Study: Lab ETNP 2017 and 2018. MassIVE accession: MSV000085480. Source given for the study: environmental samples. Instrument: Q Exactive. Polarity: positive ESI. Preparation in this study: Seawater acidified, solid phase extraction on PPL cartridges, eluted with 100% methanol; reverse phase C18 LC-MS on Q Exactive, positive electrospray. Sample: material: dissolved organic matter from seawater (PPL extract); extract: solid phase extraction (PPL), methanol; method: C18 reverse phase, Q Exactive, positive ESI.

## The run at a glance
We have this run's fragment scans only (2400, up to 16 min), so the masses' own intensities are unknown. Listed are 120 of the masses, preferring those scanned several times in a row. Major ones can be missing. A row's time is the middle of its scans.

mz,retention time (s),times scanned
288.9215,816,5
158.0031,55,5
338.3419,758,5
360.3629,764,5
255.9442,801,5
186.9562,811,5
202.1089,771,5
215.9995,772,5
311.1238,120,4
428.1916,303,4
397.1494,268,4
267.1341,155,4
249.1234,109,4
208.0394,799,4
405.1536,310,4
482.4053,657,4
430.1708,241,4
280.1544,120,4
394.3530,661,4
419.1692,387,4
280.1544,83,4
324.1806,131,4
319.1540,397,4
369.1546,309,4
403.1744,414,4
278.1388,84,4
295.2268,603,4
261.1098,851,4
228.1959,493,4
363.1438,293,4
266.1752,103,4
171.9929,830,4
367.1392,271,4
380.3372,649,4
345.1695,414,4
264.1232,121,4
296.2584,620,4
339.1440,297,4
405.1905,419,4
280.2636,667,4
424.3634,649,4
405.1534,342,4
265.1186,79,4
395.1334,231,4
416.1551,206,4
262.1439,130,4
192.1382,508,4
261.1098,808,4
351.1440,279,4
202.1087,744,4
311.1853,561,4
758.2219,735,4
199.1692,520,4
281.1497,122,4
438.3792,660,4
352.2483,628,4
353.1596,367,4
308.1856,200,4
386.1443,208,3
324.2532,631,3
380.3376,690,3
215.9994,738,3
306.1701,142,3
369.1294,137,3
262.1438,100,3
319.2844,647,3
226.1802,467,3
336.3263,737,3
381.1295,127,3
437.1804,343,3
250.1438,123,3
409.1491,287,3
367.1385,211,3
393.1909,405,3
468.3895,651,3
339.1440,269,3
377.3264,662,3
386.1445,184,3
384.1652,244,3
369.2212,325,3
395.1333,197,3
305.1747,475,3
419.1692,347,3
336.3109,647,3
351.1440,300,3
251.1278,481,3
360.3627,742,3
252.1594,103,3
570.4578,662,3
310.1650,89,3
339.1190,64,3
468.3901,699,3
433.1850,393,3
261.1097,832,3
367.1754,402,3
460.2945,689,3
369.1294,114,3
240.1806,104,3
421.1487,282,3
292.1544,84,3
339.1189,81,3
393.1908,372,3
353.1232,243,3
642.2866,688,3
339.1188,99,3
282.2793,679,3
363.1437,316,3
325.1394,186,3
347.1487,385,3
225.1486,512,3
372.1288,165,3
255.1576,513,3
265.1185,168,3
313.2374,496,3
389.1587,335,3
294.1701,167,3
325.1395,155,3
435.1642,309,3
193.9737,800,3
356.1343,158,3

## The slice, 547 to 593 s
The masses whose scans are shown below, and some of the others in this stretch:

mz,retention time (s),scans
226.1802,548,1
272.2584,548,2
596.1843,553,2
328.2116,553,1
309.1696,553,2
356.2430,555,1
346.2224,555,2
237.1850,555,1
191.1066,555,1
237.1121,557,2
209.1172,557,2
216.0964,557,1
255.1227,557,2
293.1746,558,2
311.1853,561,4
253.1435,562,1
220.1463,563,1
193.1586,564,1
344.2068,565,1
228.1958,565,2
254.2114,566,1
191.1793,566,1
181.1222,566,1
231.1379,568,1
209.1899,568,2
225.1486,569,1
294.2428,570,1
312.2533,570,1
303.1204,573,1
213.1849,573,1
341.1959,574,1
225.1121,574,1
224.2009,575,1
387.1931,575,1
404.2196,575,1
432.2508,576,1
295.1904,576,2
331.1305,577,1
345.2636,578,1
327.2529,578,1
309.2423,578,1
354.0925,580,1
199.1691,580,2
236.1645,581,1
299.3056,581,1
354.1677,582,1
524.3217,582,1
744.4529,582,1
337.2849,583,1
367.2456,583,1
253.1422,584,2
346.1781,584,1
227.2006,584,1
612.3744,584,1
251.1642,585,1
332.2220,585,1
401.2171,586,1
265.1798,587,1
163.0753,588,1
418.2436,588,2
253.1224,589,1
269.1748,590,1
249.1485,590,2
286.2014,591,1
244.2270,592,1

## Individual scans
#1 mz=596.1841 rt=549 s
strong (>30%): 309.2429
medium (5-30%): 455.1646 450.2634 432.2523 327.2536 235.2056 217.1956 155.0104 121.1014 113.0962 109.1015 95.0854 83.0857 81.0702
Mass differences fit C2H8NO4P to 455.1646. Low-mass fragments fit 121.1014 C9H13+, 109.1015 C8H13+, 95.0854 C7H11+, 83.0857 C6H11+, 81.0702 C6H9+. No confident formula. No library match.

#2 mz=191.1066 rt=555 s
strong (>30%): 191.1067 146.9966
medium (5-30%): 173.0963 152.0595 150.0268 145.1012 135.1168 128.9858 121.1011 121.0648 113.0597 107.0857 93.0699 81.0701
Mass differences fit H2O to 173.0963, CH2O2 to 145.1012, C6H6 to 113.0597. Fragments: 173.0963 C12H13O+, 145.1012 C11H13+, 135.1168 C10H15+, 121.0648 C8H9O+. Composition C12H15O2+; not identified further.
Candidates, with the chance of each: Anisyl butyrate, CCCC(=O)OCc1ccc(OC)cc1 as [M+H-H2O]+: 8%; CCC=Cc1oc(O)c2c1CCC=C2 as [M+H]+: 4%; 2-(2-Isopropyl-5-methylphenoxy)acetic acid, Cc1ccc(C(C)C)c(OCC(=O)O)c1 as [M+H-H2O]+: 4%; something else: 84%

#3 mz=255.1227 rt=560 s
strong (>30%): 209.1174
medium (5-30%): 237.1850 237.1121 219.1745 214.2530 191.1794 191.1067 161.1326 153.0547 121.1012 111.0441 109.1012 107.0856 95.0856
C13H19O5+; most likely C13H18O5 as [M+H]+. No structure assigned.

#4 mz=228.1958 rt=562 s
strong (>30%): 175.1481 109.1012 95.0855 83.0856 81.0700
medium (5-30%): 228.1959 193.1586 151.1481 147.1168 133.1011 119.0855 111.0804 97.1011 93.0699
Fragments: 175.1481 C13H19+, 109.1012 C8H13+, 97.1011 C7H13+, 95.0855 C7H11+, 83.0856 C6H11+, 81.0700 C6H9+. Composition C13H26NO2+; not identified further.

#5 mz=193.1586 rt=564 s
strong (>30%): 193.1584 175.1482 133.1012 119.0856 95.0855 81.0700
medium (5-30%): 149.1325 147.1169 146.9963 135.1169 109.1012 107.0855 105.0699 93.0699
Composition C13H21O+; not identified further. Possibly formed in the source.

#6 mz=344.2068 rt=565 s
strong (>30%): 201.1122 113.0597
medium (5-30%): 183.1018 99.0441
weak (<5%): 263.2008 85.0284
Fragment formulas: 201.1122 C10H17O4+, 183.1018 C10H15O3+, 113.0597 C6H9O2+, 99.0441 C5H7O2+. Ion formula probably C17H30NO6+.

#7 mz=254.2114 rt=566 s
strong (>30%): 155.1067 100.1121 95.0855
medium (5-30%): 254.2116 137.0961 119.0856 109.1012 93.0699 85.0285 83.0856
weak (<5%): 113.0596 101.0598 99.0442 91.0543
Composition C15H28NO2+; not identified further.

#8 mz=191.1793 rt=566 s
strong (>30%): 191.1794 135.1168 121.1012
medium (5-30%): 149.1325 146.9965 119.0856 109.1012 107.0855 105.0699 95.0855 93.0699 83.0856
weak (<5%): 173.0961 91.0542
Composition C14H23+; not identified further.

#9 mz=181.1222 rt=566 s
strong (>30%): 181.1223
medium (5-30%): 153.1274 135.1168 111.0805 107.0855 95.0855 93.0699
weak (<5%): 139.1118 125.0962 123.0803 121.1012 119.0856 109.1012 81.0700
C11H17O2+; most likely C11H16O2 as [M+H]+. No structure assigned.

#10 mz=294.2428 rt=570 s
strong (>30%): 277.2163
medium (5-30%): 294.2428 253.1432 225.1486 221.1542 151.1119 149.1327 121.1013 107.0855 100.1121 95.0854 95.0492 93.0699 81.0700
Composition C18H32NO2+; not identified further.

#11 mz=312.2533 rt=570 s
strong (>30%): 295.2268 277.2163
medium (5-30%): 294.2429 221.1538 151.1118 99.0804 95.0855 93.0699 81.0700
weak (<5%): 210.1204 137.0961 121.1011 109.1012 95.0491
Composition C18H34NO3+; not identified further.

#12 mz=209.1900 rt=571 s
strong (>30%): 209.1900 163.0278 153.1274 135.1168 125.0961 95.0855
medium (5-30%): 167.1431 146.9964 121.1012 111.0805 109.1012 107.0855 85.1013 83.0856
Fragments: 153.1274 C10H17O+, 95.0855 C7H11+. Composition C14H25O+; not identified further.

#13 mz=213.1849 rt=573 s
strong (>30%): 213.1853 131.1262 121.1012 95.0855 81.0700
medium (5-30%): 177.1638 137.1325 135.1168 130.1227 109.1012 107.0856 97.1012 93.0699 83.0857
C13H25O2+; most likely C13H24O2 as [M+H]+. No structure assigned.

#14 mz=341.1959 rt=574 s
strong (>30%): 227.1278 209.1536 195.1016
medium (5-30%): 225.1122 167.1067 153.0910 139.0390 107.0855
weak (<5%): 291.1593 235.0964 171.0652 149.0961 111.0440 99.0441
Composition C18H29O6+; not identified further.

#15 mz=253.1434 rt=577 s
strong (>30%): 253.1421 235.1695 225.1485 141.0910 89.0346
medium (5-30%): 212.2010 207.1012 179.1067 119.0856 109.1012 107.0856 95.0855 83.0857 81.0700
Composition C14H21O4+; not identified further.

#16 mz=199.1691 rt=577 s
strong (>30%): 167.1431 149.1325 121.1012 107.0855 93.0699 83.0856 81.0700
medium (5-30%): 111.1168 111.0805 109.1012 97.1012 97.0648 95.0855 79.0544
Composition C12H23O2+; not identified further.

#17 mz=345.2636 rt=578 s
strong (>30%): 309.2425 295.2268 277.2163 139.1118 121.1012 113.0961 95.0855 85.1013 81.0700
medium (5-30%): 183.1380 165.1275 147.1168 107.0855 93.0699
Mass differences fit 2 H2O to 309.2425. A weak lead: FA 18:1;O3 methyl ester, C19H36O5, [M+H]+.

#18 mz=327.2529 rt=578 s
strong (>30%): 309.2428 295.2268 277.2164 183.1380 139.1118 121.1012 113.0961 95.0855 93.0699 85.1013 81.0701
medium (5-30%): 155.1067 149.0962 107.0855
Elutes with scan 17, and together they fit one molecule, C19H36O5, as [M+H]+ there and [M+H-H2O]+ here. So this ion is probably C19H35O4+.

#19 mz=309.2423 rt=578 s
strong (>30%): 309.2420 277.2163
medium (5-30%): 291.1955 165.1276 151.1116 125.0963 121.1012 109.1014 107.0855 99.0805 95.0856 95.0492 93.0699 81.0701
Comes out with scan 17, and together they fit one molecule, C19H36O5, as [M+H]+ there and [M+H-2H2O]+ here. The ion is then C19H33O3+.

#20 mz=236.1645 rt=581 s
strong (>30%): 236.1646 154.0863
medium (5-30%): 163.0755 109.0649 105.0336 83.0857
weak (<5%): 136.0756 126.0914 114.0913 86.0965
Composition C14H22NO2+; not identified further.

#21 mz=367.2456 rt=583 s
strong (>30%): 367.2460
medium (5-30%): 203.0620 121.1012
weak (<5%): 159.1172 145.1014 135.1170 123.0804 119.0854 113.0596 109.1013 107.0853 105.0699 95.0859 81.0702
C19H36NaO5+; most likely C19H36O5 as [M+Na]+. No structure assigned. Another ion of the same compound would help confirm this.

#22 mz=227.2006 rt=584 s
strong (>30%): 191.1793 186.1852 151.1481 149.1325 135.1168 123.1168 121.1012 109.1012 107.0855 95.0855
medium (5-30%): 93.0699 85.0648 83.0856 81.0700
Assigned product ions: 109.1012 C8H13+, 95.0855 C7H11+. Composition C14H27O2+; not identified further.

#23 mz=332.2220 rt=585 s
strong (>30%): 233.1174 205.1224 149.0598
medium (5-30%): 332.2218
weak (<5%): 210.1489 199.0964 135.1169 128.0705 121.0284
Assigned product ions: 233.1174 C14H17O3+, 205.1224 C13H17O2+, 149.0598 C9H9O2+. Composition C20H30NO3+; not identified further. Class: Organooxygen compounds.

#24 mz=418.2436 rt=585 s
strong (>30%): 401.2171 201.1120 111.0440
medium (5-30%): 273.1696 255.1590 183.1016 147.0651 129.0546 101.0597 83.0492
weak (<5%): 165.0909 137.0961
Composition C20H36NO8+; not identified further. Class: Carboxylic acids and derivatives.

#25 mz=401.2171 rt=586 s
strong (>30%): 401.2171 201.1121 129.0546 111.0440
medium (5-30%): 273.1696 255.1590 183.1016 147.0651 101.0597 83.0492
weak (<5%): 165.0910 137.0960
Composition C20H33O8+; not identified further. Class: Carboxylic acids and derivatives.

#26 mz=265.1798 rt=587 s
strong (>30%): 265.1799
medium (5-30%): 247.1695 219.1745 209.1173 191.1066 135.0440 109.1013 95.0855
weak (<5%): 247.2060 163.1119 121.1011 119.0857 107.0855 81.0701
C16H25O3+; most likely C16H24O3 as [M+H]+. No structure assigned.

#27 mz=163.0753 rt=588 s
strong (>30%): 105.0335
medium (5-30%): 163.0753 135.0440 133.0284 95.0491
Composition C10H11O2+; not identified further.

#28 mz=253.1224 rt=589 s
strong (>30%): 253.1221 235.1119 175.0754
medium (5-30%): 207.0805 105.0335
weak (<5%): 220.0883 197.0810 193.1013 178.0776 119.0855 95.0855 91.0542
C17H17O2+; most likely C17H16O2 as [M+H]+. No structure assigned.

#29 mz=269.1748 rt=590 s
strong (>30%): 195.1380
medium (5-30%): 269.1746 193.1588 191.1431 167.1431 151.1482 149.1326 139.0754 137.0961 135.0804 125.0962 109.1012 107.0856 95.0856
C15H25O4+; most likely C15H24O4 as [M+H]+. No structure assigned.

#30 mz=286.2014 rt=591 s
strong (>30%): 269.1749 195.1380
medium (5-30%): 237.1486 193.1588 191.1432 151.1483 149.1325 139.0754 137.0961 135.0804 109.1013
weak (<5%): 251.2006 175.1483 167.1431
Elutes with scan 29, and together they fit one molecule, C15H24O4, as [M+H]+ there and [M+NH4]+ here. So this ion is probably C15H28NO4+.

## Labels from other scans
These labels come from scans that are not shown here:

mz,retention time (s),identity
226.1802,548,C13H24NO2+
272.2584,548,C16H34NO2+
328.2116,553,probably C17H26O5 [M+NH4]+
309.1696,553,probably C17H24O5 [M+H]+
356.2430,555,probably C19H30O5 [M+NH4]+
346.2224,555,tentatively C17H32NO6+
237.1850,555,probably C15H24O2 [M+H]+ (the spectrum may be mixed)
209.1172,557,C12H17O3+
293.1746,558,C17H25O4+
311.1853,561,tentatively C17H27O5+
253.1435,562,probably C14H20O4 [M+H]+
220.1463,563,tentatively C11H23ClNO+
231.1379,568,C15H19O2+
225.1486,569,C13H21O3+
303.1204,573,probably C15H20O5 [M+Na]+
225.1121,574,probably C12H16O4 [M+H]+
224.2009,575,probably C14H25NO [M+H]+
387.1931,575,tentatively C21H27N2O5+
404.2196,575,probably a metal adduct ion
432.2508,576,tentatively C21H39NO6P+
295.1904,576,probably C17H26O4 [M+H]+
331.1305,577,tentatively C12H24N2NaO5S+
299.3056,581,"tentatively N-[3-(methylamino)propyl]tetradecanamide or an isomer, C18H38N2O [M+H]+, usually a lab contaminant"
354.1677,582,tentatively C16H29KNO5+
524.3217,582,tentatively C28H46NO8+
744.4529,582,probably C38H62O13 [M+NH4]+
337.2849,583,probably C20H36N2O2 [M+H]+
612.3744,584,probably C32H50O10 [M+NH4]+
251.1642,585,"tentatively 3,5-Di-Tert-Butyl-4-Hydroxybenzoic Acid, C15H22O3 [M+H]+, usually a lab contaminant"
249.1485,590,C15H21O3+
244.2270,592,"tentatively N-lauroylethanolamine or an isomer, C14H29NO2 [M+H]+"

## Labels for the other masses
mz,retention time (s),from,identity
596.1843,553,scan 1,unlabelled
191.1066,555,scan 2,C12H15O2+
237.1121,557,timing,probably [M+H-H2O]+ of the molecule that gives 255.1227 (C13H18O5)
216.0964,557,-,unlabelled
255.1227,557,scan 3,probably C13H18O5 [M+H]+
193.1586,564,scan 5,C13H21O+
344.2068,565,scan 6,tentatively C17H30NO6+
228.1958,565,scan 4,C13H26NO2+
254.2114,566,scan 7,C15H28NO2+
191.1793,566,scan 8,C14H23+
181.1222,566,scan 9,probably C11H16O2 [M+H]+
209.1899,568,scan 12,C14H25O+
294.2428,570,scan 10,C18H32NO2+
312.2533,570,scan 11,C18H34NO3+
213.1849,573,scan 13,probably C13H24O2 [M+H]+
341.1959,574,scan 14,C18H29O6+
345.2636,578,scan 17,"tentatively FA 18:1;O3 methyl ester, C19H36O5 [M+H]+"
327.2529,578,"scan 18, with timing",probably [M+H-H2O]+ of the molecule that gives 345.2636 (tentatively FA 18:1;O3 methyl ester)
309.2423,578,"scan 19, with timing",probably [M+H-2H2O]+ of the molecule that gives 345.2636 (tentatively FA 18:1;O3 methyl ester)
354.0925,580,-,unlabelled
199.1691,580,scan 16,C12H23O2+
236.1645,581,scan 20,C14H22NO2+
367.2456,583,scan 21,probably C19H36O5 [M+Na]+
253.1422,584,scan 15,C14H21O4+
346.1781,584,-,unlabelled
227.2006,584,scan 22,C14H27O2+
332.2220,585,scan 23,C20H30NO3+
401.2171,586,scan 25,C20H33O8+
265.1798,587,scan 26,probably C16H24O3 [M+H]+
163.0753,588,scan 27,C10H11O2+
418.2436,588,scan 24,C20H36NO8+
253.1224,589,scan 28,probably C17H16O2 [M+H]+
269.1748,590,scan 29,probably C15H24O4 [M+H]+
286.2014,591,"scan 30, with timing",probably [M+NH4]+ of the molecule that gives 269.1748 (C15H24O4)

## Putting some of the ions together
- At 557 s, 2 masses probably come from one molecule, C13H18O5: 255.1227 [M+H]+ and 237.1121 [M+H-H2O]+.
- At 578 s, 3 masses probably come from one molecule, tentatively FA 18:1;O3 methyl ester (C19H36O5): 345.2636 [M+H]+, 327.2529 [M+H-H2O]+ and 309.2423 [M+H-2H2O]+.
- At 590 s, 2 masses probably come from one molecule, C15H24O4: 269.1748 [M+H]+ and 286.2014 [M+NH4]+.